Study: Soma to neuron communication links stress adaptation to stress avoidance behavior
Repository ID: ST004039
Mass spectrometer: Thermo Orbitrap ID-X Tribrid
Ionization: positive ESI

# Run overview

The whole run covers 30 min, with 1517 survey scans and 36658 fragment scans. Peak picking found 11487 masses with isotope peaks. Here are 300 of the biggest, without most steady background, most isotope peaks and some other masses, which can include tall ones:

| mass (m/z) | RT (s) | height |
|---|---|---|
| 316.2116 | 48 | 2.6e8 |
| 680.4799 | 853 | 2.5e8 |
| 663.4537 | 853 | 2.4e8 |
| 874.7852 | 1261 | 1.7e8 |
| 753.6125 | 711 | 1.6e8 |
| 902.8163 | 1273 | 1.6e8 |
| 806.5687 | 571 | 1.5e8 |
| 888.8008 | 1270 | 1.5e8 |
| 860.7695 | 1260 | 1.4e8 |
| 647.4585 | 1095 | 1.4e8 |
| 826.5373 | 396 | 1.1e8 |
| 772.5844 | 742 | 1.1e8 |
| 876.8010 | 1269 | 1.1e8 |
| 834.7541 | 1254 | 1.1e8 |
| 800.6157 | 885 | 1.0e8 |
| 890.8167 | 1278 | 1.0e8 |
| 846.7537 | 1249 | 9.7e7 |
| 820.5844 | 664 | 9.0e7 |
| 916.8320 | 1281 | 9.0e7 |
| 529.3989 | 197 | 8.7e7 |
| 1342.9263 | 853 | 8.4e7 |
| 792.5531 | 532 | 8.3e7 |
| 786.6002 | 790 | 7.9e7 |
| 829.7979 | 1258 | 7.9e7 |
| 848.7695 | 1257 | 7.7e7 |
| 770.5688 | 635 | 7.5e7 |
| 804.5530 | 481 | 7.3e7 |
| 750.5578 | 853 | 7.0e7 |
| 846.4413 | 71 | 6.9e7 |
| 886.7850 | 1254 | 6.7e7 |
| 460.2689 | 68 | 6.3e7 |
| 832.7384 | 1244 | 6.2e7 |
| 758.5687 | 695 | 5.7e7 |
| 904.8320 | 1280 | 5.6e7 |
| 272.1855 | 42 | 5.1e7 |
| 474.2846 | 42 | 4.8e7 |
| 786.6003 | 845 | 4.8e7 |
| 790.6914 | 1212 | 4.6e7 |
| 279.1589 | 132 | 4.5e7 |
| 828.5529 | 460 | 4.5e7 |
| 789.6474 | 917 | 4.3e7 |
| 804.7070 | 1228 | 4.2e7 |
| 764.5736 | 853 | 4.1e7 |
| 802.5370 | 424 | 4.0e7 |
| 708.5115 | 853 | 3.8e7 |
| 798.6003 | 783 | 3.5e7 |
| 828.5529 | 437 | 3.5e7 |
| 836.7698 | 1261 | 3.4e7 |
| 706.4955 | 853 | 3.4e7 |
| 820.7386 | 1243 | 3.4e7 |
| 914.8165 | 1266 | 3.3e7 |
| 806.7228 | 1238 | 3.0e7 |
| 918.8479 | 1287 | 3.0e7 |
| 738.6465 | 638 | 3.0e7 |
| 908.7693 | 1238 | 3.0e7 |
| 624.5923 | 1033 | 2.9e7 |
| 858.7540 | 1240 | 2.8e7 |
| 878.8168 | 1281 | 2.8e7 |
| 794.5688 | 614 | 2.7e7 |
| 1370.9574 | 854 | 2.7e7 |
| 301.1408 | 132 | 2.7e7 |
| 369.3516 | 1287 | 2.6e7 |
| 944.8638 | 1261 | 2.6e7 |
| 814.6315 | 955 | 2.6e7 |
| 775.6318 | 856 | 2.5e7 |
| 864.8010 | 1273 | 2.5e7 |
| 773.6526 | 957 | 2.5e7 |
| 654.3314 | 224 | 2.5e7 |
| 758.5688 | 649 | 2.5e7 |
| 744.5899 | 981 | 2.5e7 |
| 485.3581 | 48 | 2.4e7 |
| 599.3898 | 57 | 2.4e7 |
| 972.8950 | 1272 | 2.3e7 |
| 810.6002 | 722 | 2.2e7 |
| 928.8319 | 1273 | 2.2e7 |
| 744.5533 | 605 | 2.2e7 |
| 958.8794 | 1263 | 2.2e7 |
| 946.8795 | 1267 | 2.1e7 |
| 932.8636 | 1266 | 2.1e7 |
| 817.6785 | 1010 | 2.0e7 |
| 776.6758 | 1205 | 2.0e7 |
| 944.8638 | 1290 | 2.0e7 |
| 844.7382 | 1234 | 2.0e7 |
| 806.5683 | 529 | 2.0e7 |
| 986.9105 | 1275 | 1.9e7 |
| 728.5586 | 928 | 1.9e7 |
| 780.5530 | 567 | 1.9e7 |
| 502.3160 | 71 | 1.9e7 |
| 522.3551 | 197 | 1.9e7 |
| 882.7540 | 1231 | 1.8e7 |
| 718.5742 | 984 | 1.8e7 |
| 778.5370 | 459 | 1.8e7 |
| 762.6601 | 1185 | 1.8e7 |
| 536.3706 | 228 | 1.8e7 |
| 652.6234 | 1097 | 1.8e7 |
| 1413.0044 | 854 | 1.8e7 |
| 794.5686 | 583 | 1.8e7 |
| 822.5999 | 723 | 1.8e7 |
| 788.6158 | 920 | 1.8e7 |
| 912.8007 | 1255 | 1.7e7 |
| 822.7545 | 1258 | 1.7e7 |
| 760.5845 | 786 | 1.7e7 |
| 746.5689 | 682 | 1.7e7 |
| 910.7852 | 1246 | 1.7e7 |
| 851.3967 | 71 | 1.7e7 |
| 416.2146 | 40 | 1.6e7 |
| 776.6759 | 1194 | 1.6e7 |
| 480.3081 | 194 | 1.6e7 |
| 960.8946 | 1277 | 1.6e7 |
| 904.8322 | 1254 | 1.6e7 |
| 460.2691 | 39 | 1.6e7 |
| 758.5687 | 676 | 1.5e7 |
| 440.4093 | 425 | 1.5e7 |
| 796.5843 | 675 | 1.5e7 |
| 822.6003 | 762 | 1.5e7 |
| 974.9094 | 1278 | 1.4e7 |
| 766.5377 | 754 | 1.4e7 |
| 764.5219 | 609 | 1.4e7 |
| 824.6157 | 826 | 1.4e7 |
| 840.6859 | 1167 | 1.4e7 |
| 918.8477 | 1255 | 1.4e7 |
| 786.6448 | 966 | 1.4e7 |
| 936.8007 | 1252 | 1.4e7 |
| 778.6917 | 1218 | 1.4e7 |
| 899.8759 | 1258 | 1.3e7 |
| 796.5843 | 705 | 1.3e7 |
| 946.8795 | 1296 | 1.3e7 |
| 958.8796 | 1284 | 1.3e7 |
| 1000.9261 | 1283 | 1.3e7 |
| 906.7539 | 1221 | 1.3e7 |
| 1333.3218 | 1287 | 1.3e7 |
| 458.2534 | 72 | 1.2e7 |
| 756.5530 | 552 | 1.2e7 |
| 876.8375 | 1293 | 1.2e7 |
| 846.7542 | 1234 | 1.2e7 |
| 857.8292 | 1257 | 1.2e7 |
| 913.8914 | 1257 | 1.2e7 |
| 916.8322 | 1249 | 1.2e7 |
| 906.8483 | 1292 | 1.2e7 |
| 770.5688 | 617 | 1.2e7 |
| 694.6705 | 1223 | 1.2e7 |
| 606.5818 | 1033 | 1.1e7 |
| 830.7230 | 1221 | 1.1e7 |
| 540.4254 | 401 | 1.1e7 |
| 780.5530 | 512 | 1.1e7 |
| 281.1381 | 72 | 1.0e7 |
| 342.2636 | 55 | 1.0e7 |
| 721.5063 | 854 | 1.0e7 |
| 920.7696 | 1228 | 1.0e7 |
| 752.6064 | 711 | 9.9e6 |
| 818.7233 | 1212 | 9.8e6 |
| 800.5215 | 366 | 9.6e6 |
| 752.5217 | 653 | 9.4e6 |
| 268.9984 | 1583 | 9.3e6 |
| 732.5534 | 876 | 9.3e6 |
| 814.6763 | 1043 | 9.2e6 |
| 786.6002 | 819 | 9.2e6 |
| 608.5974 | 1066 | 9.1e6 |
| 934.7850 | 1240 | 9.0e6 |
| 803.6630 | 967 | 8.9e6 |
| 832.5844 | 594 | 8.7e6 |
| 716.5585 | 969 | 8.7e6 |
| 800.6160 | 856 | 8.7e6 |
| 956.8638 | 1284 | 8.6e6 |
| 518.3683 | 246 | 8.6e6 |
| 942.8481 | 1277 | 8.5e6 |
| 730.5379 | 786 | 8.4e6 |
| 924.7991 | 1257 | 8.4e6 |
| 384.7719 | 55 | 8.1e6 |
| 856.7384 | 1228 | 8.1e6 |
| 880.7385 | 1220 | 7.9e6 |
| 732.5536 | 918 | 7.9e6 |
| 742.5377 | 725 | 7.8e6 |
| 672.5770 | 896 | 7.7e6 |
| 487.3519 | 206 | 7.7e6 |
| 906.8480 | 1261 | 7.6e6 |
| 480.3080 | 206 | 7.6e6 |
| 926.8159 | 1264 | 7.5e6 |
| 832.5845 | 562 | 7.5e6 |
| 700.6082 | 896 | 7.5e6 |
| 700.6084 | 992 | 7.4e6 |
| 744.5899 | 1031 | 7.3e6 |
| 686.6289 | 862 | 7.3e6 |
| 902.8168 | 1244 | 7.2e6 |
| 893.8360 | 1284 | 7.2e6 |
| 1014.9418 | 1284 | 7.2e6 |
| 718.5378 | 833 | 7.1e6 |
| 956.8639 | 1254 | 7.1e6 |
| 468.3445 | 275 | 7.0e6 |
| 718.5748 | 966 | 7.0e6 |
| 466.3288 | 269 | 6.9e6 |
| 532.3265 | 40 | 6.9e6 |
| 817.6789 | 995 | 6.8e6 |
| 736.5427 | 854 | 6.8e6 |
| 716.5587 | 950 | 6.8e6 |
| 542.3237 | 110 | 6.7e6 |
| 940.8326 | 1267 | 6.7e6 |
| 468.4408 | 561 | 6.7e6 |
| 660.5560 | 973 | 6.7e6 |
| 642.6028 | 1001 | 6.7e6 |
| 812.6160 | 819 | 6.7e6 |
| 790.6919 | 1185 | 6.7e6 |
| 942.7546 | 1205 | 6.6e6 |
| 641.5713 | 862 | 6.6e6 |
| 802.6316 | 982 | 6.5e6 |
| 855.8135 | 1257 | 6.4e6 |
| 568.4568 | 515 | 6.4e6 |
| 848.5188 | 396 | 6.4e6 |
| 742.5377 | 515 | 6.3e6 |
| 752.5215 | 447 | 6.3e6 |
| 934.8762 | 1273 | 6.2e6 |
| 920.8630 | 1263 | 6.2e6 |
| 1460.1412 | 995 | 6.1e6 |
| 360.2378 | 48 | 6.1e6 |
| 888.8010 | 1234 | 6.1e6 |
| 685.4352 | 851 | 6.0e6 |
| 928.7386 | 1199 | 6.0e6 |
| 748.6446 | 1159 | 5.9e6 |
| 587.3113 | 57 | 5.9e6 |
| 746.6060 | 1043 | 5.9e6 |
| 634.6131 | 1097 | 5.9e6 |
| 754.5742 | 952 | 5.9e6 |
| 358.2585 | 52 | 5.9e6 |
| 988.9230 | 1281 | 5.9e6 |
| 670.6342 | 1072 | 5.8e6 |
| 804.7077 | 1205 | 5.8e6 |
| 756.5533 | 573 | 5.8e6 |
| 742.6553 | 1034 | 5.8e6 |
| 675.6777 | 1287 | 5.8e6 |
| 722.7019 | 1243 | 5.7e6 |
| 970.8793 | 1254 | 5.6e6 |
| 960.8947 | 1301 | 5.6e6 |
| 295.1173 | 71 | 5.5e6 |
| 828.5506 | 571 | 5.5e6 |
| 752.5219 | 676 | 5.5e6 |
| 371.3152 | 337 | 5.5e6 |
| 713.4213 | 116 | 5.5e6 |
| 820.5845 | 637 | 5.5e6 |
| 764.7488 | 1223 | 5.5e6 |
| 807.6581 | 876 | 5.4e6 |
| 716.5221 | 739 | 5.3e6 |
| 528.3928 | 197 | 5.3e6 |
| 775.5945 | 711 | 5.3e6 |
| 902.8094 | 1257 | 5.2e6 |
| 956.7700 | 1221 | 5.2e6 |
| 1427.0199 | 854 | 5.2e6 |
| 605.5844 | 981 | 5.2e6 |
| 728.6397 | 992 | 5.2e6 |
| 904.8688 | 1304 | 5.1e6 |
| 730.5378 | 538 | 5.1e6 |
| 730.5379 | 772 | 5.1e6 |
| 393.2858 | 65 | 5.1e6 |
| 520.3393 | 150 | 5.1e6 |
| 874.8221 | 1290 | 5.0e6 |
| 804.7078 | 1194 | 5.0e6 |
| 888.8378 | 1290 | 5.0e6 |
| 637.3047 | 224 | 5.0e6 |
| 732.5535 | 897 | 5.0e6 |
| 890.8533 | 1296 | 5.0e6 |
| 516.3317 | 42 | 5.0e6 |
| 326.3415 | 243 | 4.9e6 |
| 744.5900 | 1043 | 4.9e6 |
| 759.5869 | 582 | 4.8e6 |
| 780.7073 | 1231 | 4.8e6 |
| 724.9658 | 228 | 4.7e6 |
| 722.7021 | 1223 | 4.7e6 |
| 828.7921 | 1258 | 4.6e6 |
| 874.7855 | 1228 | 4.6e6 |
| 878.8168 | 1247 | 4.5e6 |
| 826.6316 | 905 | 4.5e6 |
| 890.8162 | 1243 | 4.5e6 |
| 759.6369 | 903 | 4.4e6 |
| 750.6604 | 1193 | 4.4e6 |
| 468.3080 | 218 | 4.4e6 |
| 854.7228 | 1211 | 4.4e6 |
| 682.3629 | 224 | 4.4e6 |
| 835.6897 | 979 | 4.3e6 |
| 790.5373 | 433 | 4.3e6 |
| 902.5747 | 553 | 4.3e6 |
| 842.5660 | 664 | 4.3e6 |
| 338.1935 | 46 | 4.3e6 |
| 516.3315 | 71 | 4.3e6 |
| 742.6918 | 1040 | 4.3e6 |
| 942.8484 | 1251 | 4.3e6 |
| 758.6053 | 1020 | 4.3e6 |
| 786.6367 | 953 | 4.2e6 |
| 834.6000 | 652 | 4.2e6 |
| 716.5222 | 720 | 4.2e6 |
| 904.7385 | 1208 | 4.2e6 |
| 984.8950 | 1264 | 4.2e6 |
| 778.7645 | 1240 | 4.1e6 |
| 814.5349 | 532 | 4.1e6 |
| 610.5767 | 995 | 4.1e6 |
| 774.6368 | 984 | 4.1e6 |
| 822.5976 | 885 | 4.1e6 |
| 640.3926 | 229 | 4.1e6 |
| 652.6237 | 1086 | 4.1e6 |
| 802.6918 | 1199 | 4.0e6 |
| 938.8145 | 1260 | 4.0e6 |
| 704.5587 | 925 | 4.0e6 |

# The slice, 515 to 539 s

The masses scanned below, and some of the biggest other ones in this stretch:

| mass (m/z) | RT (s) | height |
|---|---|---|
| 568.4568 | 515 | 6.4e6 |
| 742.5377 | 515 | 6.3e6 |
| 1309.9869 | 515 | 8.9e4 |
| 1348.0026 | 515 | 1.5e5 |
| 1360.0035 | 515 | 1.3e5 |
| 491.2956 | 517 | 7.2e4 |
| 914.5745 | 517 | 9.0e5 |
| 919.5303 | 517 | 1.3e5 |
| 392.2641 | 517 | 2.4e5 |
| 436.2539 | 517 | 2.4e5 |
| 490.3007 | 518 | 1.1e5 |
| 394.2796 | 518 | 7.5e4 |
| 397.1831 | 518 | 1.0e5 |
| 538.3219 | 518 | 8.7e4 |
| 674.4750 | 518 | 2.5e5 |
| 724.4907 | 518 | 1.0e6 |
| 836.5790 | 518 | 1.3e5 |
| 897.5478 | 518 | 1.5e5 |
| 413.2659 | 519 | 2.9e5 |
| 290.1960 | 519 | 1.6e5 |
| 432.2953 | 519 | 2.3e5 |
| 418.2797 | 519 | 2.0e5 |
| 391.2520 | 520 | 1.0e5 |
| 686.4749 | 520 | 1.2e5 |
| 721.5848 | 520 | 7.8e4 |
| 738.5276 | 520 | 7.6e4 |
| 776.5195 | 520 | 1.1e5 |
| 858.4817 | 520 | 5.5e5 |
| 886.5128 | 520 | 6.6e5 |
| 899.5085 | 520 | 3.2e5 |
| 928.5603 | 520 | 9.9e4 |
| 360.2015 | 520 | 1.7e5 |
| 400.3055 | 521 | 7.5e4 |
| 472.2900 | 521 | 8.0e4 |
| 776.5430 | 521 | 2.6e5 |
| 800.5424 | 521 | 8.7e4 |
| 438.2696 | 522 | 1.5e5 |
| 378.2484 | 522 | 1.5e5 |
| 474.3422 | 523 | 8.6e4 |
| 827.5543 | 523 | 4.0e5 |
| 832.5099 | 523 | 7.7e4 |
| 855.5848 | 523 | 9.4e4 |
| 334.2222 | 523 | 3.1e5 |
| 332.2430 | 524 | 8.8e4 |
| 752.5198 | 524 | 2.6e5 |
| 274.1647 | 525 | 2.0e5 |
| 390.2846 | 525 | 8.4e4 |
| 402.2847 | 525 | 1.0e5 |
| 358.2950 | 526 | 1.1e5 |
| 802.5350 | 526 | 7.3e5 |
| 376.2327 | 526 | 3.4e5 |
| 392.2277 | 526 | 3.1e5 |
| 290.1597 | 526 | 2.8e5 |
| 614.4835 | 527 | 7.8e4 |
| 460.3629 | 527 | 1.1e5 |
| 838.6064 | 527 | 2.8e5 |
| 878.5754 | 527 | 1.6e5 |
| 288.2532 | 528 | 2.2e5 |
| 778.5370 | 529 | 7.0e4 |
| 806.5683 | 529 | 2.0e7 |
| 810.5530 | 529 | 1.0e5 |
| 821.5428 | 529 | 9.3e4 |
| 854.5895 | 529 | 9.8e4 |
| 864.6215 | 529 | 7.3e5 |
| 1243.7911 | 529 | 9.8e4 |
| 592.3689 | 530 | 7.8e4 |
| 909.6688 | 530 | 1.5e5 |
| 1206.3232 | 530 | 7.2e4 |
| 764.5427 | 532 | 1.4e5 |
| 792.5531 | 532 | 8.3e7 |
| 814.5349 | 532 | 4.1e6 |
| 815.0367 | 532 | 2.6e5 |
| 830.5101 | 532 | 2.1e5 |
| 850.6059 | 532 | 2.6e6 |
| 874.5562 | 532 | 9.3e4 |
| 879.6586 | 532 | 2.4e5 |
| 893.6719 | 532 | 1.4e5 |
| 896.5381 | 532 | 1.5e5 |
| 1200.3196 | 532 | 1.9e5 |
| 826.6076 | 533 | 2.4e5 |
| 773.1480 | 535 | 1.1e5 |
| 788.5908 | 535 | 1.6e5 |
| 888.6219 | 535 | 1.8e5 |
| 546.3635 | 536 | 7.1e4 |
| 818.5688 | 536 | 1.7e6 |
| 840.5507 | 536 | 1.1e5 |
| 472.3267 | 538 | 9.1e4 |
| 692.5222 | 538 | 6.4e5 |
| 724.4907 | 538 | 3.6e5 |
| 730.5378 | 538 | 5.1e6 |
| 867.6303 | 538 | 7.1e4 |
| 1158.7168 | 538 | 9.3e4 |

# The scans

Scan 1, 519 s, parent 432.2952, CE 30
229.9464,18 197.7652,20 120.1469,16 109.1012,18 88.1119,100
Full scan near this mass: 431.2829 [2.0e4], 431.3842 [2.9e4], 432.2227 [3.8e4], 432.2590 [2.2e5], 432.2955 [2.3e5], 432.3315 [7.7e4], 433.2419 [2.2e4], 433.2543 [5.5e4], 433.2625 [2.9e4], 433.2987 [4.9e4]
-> Tentative composition C22H42NO7+. This scan alone may not settle the call. Estimated probability 0.71. The spectrum may be mixed.
Peak formulas, by exact mass:
- m/z 88.1119 C5H14N+
- m/z 109.1012 C8H13+

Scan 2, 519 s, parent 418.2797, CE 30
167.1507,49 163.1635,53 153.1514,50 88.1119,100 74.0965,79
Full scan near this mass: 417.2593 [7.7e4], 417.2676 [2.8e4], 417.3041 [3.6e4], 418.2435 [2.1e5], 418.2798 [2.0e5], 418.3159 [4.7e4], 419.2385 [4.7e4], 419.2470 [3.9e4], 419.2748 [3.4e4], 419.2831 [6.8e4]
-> Tentative composition C21H40NO7+. This scan alone may not settle the call. Estimated probability 0.88. The spectrum may be mixed.
Peak formulas, by exact mass:
- m/z 74.0965 C4H12N+
- m/z 88.1119 C5H14N+

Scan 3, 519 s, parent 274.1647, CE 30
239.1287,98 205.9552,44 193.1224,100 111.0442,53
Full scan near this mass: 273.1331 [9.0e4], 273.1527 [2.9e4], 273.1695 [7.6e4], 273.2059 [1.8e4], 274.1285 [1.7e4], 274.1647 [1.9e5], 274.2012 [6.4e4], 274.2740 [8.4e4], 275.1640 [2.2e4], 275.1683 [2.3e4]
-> Tentative composition C13H24NO5+. Estimated probability 0.78.
Peak formulas, by exact mass:
- m/z 111.0442 C6H7O2+
- m/z 193.1224 C12H17O2+

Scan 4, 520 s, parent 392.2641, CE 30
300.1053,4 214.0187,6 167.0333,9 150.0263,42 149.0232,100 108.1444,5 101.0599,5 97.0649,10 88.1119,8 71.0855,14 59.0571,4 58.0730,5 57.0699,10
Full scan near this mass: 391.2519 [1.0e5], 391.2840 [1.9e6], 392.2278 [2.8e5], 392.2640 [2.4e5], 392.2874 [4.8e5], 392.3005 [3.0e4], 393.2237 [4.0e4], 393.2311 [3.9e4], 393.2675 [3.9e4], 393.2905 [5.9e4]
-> Tentative composition C19H38NO7+. Another ion of the same compound would help confirm this. Estimated probability 0.75. The spectrum may be mixed.
Peak formulas, by exact mass:
- m/z 57.0699 C4H9+
- m/z 71.0855 C5H11+
- m/z 88.1119 C5H14N+
- m/z 97.0649 C6H9O+
- m/z 101.0599 C5H9O2+
- m/z 149.0232 C8H5O3+
- m/z 167.0333 C8H7O4+

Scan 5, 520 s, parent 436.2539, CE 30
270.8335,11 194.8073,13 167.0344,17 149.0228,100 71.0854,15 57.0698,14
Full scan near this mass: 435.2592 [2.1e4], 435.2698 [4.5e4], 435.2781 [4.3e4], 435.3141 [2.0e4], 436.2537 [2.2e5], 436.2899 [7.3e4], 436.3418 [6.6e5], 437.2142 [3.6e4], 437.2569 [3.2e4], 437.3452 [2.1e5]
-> By mass alone: 71.0854 C5H11+, 57.0698 C4H9+. No formula scored well. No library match. The spectrum may be mixed.

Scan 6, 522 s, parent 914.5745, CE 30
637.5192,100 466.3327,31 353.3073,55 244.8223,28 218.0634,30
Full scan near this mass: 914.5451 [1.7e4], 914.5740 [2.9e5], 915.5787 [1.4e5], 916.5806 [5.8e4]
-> Tentative composition C48H85NO13P+. Estimated probability 0.62.
Peak formulas, by exact mass:
- m/z 353.3073 C25H39N+•
- m/z 637.5192 C42H69O4+

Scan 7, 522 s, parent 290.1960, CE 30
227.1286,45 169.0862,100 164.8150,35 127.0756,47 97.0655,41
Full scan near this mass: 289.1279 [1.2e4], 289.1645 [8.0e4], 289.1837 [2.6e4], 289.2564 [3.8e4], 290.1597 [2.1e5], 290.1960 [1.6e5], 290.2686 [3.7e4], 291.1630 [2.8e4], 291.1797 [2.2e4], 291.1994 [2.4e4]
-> Tentative composition C14H28NO5+. Much of the strong signal is not assigned to this ion. The spectrum may be mixed.

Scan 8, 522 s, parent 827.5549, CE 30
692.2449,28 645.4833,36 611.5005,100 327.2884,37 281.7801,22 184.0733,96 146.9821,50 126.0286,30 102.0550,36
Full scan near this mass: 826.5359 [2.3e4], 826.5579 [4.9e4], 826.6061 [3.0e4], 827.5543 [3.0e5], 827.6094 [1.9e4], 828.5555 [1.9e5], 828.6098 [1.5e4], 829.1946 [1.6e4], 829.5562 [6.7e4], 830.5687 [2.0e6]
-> Tentative composition C44H80N2O10P+. Another ion of the same compound would help confirm this. Estimated probability 0.69.
Peak formulas, by exact mass:
- m/z 102.0550 C4H8NO2+
- m/z 184.0733 C5H15NO4P+
- m/z 327.2884 C20H39O3+

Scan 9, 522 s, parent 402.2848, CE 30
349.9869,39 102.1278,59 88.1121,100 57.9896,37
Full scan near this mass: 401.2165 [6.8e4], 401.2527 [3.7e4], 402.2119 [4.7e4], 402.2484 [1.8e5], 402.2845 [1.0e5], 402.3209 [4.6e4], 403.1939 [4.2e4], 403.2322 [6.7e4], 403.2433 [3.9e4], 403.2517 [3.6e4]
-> Tentative composition C21H40NO6+. Estimated probability 0.68. The spectrum may be mixed.
Peak formulas, by exact mass:
- m/z 88.1121 C5H14N+
- m/z 102.1278 C6H16N+

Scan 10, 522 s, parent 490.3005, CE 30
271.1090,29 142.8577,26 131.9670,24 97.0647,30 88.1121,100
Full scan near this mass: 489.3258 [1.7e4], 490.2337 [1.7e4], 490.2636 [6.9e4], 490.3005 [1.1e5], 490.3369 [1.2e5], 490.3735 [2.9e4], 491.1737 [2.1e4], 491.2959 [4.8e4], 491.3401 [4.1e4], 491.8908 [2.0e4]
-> By mass alone: 97.0647 C6H9O+, 88.1121 C5H14N+. No formula scored well. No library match. The spectrum may be mixed.

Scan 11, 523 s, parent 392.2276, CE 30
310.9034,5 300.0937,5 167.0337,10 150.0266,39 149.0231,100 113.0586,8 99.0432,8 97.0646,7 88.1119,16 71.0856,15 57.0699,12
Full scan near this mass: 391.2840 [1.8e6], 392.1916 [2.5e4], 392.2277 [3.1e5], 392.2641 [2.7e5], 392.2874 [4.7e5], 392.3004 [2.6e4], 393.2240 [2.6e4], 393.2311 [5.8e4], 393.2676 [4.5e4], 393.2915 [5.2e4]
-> Tentative composition C18H34NO8+. Another ion of the same compound would help confirm this. Estimated probability 0.69. The spectrum may be mixed.
Peak formulas, by exact mass:
- m/z 57.0699 C4H9+
- m/z 71.0856 C5H11+
- m/z 88.1119 C5H14N+
- m/z 97.0646 C6H9O+
- m/z 99.0432 C5H7O2+
- m/z 113.0586 C6H9O2+
- m/z 149.0231 C8H5O3+
- m/z 167.0337 C8H7O4+

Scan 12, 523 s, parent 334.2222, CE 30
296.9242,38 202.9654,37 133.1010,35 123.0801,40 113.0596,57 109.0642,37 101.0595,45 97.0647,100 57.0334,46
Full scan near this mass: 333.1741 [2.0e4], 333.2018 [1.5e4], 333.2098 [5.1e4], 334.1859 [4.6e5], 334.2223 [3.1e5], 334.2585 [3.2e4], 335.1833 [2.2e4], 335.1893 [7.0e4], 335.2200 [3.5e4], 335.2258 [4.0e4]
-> Tentative composition C16H32NO6+. Estimated probability 0.72. The spectrum may be mixed.
Peak formulas, by exact mass:
- m/z 57.0334 C3H5O+
- m/z 97.0647 C6H9O+
- m/z 101.0595 C5H9O2+
- m/z 109.0642 C7H9O+
- m/z 113.0596 C6H9O2+
- m/z 123.0801 C8H11O+
- m/z 133.1010 C10H13+
Ranked candidates for C16H28O6 [M+NH4]+:
- CCCCOC1C(C2COC(C)(C)O2)OC2OC(C)(C)OC21 (22%)
- not listed (78%)

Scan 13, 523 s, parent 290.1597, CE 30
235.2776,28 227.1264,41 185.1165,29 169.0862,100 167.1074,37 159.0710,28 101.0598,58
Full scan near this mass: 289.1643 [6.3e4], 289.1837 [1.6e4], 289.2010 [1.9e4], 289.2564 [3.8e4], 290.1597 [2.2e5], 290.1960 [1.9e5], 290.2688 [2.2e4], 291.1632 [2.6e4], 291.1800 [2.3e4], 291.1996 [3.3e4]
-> Ion C13H24NO6+, likely [M+NH4]+ of C13H20O6; structure open. Estimated probability 0.82. The spectrum may be mixed.
Peak formulas, by exact mass:
- m/z 101.0598 C5H9O2+
- m/z 169.0862 C9H13O3+
- m/z 185.1165 C10H17O3+
- m/z 227.1264 C12H19O4+ (loss of CH5NO2)

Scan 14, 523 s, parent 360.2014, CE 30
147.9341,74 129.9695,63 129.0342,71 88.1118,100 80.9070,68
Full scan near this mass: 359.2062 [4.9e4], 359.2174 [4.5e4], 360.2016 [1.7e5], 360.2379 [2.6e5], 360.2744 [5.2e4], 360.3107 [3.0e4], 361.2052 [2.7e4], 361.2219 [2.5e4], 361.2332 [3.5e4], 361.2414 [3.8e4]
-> Tentative composition C17H30NO7+. Another ion of the same compound would help confirm this. Much of the strong signal is not assigned to this ion. The spectrum may be mixed.

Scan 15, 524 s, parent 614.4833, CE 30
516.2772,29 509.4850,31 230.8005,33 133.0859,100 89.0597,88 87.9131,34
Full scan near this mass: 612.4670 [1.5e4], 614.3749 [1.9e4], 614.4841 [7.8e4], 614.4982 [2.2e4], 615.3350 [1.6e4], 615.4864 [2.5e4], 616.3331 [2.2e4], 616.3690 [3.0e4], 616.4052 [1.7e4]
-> Tentative composition C31H68NO10+. Estimated probability 0.69.
Peak formulas, by exact mass:
- m/z 89.0597 C4H9O2+
- m/z 133.0859 C6H13O3+
Ranked candidates for C31H64O10 [M+NH4]+:
- CCCCCCCCCCCCCOCCOCCOCCOCCOCCOCCOCCOCCOCCO (16%)
- not listed (84%)

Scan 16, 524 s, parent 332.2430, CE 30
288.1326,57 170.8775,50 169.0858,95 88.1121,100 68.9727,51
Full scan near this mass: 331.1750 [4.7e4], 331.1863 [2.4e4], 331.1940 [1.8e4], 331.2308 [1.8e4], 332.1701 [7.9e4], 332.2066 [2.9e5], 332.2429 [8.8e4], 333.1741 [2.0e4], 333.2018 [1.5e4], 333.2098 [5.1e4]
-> Tentative composition C17H34NO5+. Estimated probability 0.87. The spectrum may be mixed.
Peak formulas, by exact mass:
- m/z 88.1121 C5H14N+
- m/z 169.0858 C9H13O3+

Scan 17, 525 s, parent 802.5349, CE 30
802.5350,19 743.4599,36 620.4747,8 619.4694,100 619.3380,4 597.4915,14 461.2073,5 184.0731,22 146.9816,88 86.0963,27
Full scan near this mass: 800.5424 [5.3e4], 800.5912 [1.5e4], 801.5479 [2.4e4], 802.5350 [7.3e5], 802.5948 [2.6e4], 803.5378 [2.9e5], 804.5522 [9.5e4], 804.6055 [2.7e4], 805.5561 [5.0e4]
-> Ion C44H78NNaO8P+, likely [M+Na]+ of C44H78NO8P; structure open. Estimated probability 0.96. Likely class: Glycerophospholipids.
Peak formulas, by exact mass:
- m/z 86.0963 C5H12N+
- m/z 146.9816 C2H5NaO4P+
- m/z 743.4599 C41H69NaO8P+ (loss of C3H9N)
- m/z 802.5350 C44H78NNaO8P+ precursor

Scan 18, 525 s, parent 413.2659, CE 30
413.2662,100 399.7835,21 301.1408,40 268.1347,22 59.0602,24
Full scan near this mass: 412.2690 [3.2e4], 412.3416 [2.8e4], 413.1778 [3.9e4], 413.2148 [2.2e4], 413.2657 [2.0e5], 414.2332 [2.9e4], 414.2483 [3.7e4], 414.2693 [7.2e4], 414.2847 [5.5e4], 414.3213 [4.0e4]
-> Tentative composition C24H38NaO4+. This scan alone may not settle the call.

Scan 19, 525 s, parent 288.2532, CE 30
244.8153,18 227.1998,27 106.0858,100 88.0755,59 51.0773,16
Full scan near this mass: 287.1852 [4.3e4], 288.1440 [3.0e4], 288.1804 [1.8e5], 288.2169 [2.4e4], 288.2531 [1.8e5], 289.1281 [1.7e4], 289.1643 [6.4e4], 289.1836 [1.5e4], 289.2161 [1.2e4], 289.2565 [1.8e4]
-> [M+H]+ of C16H33NO3: Lauryl diethanolamide, CCCCCCCCCCCC(=O)N(CCO)CCO, or an isomer much like it. Estimated probability 0.98. Likely class: Fatty Acyls.
Peak formulas, by exact mass:
- m/z 88.0755 C4H10NO+
- m/z 106.0858 C4H12NO2+
- m/z 227.1998 C14H27O2+ (loss of C2H7NO)
Ranked candidates for C16H33NO3 [M+H]+:
- Lauryl diethanolamide, CCCCCCCCCCCC(=O)N(CCO)CCO (16%)
- not listed (84%)

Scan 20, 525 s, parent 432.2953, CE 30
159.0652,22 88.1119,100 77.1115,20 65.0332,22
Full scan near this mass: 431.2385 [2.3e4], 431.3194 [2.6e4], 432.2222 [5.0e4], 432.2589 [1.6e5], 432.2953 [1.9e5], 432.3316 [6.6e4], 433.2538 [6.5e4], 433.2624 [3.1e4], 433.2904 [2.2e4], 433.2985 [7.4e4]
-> Tentative composition C22H42NO7+. This scan alone may not settle the call. Estimated probability 0.71. The spectrum may be mixed.
Peak formulas, by exact mass:
- m/z 88.1119 C5H14N+
- m/z 159.0652 C7H11O4+

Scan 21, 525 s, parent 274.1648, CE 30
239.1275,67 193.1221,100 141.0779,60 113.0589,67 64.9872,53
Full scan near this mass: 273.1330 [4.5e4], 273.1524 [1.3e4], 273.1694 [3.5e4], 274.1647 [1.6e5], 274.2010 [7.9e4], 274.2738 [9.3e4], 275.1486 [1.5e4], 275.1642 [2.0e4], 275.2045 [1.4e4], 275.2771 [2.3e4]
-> Tentative composition C13H24NO5+. Estimated probability 0.64. The spectrum may be mixed.
Peak formulas, by exact mass:
- m/z 113.0589 C6H9O2+
- m/z 193.1221 C12H17O2+
- m/z 239.1275 C13H19O4+ (loss of H2O + NH3)

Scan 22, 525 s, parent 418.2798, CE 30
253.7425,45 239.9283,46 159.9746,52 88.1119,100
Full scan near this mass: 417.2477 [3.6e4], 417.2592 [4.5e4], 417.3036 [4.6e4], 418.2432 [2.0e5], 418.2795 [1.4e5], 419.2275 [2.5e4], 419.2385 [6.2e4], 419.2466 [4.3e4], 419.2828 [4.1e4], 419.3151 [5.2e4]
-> Tentative composition C21H40NO7+. This scan alone may not settle the call. Much of the strong signal is not assigned to this ion. The spectrum may be mixed.

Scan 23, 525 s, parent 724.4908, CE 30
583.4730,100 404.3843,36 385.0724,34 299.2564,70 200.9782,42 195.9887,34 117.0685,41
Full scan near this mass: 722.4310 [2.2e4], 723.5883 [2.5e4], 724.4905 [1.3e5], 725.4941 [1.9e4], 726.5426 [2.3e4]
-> Fragments are those of a phosphatidylethanolamine. Mass fits PE 35:5, C40H70NO8P, as [M+H]+.
Peak formulas, by exact mass:
- m/z 200.9782 C3H6O8P+

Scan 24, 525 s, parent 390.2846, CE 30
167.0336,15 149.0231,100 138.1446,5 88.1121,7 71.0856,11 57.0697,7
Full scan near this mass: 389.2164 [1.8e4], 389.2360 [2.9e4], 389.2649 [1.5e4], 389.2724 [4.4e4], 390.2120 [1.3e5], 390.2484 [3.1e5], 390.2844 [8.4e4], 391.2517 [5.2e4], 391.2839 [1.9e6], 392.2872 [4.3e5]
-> Tentative composition C20H40NO6+. Another ion of the same compound would help confirm this. Estimated probability 0.79. The spectrum may be mixed.
Peak formulas, by exact mass:
- m/z 57.0697 C4H9+
- m/z 71.0856 C5H11+
- m/z 88.1121 C5H14N+
- m/z 149.0231 C8H5O3+
- m/z 167.0336 C8H7O4+

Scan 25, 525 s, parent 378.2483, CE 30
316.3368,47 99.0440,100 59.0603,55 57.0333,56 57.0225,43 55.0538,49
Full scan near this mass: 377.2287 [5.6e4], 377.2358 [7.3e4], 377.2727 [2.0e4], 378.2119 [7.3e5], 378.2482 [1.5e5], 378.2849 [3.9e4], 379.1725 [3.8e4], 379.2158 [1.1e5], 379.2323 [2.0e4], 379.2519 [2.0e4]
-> The ion is C18H36NO7+. This scan alone may not settle the call. Estimated probability 0.96. The spectrum may be mixed.
Peak formulas, by exact mass:
- m/z 55.0538 C4H7+
- m/z 57.0333 C3H5O+
- m/z 99.0440 C5H7O2+

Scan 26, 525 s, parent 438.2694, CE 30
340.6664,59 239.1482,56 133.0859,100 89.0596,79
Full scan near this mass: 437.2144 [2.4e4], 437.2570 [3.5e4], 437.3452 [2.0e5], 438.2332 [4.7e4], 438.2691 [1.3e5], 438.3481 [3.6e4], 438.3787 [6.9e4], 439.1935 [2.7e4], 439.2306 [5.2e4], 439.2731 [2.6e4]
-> Tentative composition C20H40NO9+. Estimated probability 0.52. The spectrum may be mixed.
Peak formulas, by exact mass:
- m/z 89.0596 C4H9O2+
- m/z 133.0859 C6H13O3+
- m/z 239.1482 C10H23O6+

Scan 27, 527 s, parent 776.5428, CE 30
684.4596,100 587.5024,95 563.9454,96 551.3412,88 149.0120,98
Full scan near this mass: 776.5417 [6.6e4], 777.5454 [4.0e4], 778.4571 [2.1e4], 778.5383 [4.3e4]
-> Fragments are those of a phosphatidylglycerol (or its isomer BMP). Mass fits PG 35:3, C41H75O10P, as [M+NH4]+.
Peak formulas, by exact mass:
- m/z 587.5024 C38H67O4+

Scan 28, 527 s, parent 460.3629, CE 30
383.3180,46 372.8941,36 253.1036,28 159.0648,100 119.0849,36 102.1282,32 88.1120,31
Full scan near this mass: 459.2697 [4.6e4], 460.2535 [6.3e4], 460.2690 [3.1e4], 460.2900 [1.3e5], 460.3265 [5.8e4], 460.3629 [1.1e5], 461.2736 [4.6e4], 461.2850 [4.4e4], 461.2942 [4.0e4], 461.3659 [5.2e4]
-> The ion is C25H50NO6+. Estimated probability 0.99. Likely class: Glycerolipids.
Peak formulas, by exact mass:
- m/z 119.0849 C9H11+
- m/z 159.0648 C7H11O4+

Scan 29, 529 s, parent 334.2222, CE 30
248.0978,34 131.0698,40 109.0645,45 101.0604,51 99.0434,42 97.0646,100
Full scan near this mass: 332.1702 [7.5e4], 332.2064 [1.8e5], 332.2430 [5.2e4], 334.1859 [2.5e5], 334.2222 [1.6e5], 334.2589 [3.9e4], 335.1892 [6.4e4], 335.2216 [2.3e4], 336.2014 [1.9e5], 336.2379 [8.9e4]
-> Tentative composition C16H32NO6+. Estimated probability 0.85. The spectrum may be mixed.
Peak formulas, by exact mass:
- m/z 97.0646 C6H9O+
- m/z 99.0434 C5H7O2+
- m/z 101.0604 C5H9O2+
- m/z 109.0645 C7H9O+
- m/z 131.0698 C6H11O3+

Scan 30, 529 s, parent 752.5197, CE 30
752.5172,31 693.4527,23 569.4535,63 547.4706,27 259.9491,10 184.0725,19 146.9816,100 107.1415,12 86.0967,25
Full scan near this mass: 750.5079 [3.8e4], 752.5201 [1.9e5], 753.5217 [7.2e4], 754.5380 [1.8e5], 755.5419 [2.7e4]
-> Ion C40H76NNaO8P+, likely [M+Na]+ of C40H76NO8P; structure open. Estimated probability 0.96.
Peak formulas, by exact mass:
- m/z 86.0967 C5H12N+
- m/z 146.9816 C2H5NaO4P+
- m/z 547.4706 C35H63O4+
- m/z 752.5172 C40H76NNaO8P+ precursor

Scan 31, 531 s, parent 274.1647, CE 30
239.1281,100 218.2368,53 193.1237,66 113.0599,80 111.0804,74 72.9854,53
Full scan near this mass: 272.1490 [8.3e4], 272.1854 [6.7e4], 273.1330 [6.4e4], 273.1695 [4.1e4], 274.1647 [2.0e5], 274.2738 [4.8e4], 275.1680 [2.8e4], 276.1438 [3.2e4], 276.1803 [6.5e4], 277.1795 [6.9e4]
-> Ion C13H24NO5+, likely [M+NH4]+ of C13H20O5; structure open. Estimated probability 0.93.
Peak formulas, by exact mass:
- m/z 111.0804 C7H11O+
- m/z 113.0599 C6H9O2+
- m/z 239.1281 C13H19O4+ (loss of H2O + NH3)

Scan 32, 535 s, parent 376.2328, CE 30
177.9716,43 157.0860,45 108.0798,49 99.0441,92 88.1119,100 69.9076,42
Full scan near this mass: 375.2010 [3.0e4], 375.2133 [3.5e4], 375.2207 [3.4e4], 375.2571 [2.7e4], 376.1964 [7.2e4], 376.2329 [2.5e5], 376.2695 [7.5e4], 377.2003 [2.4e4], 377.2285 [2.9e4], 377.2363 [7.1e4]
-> Tentative composition C18H34NO7+. This scan alone may not settle the call. Estimated probability 0.88.
Peak formulas, by exact mass:
- m/z 88.1119 C5H14N+
- m/z 99.0441 C5H7O2+
- m/z 108.0798 C7H10N+
- m/z 157.0860 C8H13O3+

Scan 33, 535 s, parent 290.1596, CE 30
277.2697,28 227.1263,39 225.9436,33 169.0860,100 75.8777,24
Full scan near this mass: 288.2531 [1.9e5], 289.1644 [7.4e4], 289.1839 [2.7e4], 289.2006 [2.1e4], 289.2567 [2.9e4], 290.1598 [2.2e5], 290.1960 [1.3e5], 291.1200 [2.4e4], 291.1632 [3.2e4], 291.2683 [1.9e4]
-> Tentative composition C13H24NO6+.

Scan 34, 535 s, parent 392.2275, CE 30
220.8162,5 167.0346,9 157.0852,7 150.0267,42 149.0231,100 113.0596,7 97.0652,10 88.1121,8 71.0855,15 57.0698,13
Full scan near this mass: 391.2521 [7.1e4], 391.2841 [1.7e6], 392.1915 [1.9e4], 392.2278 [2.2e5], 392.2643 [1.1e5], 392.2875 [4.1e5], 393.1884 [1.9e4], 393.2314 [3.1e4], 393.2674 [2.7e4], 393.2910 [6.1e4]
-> Tentative composition C18H34NO8+. The call may need more than this one scan. Estimated probability 0.73. The spectrum may be mixed.
Peak formulas, by exact mass:
- m/z 57.0698 C4H9+
- m/z 71.0855 C5H11+
- m/z 97.0652 C6H9O+
- m/z 113.0596 C6H9O2+
- m/z 149.0231 C8H5O3+
- m/z 157.0852 C8H13O3+

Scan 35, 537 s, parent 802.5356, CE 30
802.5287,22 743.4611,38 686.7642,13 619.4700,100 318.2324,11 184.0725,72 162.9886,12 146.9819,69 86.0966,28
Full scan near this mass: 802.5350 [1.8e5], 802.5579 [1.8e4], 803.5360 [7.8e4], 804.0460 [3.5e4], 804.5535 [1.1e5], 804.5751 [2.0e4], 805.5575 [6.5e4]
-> Ion C44H78NNaO8P+, likely [M+Na]+ of C44H78NO8P; structure open. Estimated probability 0.93. Likely class: Glycerophospholipids.
Peak formulas, by exact mass:
- m/z 86.0966 C5H12N+
- m/z 146.9819 C2H5NaO4P+
- m/z 743.4611 C41H69NaO8P+ (loss of C3H9N)
- m/z 802.5287 C44H78NNaO8P+ precursor

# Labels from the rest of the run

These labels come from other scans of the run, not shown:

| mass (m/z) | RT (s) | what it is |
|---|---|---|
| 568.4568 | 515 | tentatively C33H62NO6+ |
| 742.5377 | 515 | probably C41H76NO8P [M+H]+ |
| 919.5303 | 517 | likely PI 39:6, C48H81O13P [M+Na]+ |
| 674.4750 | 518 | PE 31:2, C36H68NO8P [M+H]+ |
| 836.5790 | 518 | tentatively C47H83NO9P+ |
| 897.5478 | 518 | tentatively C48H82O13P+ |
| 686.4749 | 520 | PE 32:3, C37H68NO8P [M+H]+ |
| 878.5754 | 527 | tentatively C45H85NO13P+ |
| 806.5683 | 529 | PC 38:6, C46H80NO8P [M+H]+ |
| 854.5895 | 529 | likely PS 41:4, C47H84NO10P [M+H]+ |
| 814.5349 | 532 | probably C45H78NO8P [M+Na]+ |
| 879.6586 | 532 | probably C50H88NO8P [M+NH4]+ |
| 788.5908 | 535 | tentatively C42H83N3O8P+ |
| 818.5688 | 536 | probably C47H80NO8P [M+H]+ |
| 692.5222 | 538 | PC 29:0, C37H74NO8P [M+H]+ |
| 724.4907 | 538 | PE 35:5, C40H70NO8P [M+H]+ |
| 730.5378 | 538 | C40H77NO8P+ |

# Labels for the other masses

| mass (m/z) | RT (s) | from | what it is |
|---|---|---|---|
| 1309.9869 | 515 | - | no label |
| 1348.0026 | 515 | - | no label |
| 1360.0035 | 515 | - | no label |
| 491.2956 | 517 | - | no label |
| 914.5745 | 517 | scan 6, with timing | probably [M+NH4]+ of the molecule that gives 919.5303 (likely PI 39:6) |
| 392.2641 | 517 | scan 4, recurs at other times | tentatively C19H38NO7+ (the spectrum may be mixed) (perhaps background, or a peak's tail) |
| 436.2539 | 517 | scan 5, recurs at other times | no label (perhaps background, or a peak's tail) |
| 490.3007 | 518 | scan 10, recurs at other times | no label (perhaps background, or a peak's tail) |
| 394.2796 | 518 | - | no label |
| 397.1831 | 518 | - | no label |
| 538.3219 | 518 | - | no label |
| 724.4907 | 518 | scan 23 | PE 35:5, C40H70NO8P [M+H]+ |
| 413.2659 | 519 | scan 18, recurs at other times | tentatively C24H38NaO4+ (perhaps background, or a peak's tail) |
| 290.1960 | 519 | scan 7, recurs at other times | tentatively C14H28NO5+ (the spectrum may be mixed) (perhaps background, or a peak's tail) |
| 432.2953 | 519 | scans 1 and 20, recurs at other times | tentatively C22H42NO7+ (the spectrum may be mixed) (perhaps background, or a peak's tail) |
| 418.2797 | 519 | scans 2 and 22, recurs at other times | tentatively C21H40NO7+ (the spectrum may be mixed) (perhaps background, or a peak's tail) |
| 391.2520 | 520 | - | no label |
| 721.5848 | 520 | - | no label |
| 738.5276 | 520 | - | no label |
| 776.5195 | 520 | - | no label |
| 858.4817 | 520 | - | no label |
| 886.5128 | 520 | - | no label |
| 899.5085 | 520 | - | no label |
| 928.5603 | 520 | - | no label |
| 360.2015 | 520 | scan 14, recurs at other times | tentatively C17H30NO7+ (the spectrum may be mixed) (perhaps background, or a peak's tail) |
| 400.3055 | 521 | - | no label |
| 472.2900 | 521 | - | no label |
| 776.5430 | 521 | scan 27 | PG 35:3 or its isomer BMP, C41H75O10P [M+NH4]+ |
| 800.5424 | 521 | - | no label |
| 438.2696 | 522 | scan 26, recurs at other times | tentatively C20H40NO9+ (the spectrum may be mixed) (perhaps background, or a peak's tail) |
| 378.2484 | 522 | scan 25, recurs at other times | probably C18H36NO7+ (the spectrum may be mixed) (perhaps background, or a peak's tail) |
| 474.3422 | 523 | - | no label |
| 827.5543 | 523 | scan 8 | tentatively C44H80N2O10P+ |
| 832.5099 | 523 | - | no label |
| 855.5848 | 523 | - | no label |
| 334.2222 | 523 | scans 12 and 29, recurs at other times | tentatively C16H32NO6+ (the spectrum may be mixed) (perhaps background, or a peak's tail) |
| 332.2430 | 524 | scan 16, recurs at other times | tentatively C17H34NO5+ (the spectrum may be mixed) (perhaps background, or a peak's tail) |
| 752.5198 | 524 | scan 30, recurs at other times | probably C40H76NO8P [M+Na]+ (perhaps background, or a peak's tail) |
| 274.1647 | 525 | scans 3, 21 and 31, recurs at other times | probably C13H20O5 [M+NH4]+ (perhaps background, or a peak's tail) |
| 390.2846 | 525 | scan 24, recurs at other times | tentatively C20H40NO6+ (the spectrum may be mixed) (perhaps background, or a peak's tail) |
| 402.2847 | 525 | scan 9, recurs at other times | tentatively C21H40NO6+ (the spectrum may be mixed) (perhaps background, or a peak's tail) |
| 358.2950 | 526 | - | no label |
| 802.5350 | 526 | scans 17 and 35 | probably C44H78NO8P [M+Na]+ |
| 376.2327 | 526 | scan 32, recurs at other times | tentatively C18H34NO7+ (perhaps background, or a peak's tail) |
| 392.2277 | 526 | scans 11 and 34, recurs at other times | tentatively C18H34NO8+ (the spectrum may be mixed) (perhaps background, or a peak's tail) |
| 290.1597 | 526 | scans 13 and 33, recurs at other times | probably C13H20O6 [M+NH4]+ (the spectrum may be mixed) (perhaps background, or a peak's tail) |
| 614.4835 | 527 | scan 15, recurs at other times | tentatively C31H68NO10+ (perhaps background, or a peak's tail) |
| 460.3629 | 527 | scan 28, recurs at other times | C25H50NO6+ (perhaps background, or a peak's tail) |
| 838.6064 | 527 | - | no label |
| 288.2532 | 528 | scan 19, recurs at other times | Lauryl diethanolamide or an isomer, C16H33NO3 [M+H]+, usually a lab contaminant (perhaps background, or a peak's tail) |
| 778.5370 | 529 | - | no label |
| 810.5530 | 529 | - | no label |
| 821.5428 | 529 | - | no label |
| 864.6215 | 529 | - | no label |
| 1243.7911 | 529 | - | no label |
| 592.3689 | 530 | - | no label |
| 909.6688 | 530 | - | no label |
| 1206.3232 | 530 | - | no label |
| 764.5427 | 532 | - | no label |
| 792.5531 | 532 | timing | probably [M+H]+ of the molecule that gives 814.5349 (C45H78NO8P) |
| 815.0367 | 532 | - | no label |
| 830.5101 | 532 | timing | probably [M+K]+ of the molecule that gives 814.5349 (C45H78NO8P) |
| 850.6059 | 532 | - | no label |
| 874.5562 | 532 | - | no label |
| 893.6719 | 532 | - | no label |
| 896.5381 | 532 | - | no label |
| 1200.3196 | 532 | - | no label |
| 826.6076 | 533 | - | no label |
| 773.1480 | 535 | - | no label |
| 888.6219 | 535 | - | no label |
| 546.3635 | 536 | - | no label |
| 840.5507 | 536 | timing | probably [M+Na]+ of the molecule that gives 818.5688 (C47H80NO8P) |
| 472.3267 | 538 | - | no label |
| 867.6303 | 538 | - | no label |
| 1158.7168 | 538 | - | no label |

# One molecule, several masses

- At 517 s, 2 masses probably come from one molecule, likely PI 39:6 (C48H81O13P): 919.5303 [M+Na]+ and 914.5745 [M+NH4]+.
- At 532 s, 3 masses probably come from one molecule, C45H78NO8P: 814.5349 [M+Na]+, 792.5531 [M+H]+ and 830.5101 [M+K]+.
- At 536 s, 2 masses probably come from one molecule, C47H80NO8P: 818.5688 [M+H]+ and 840.5507 [M+Na]+.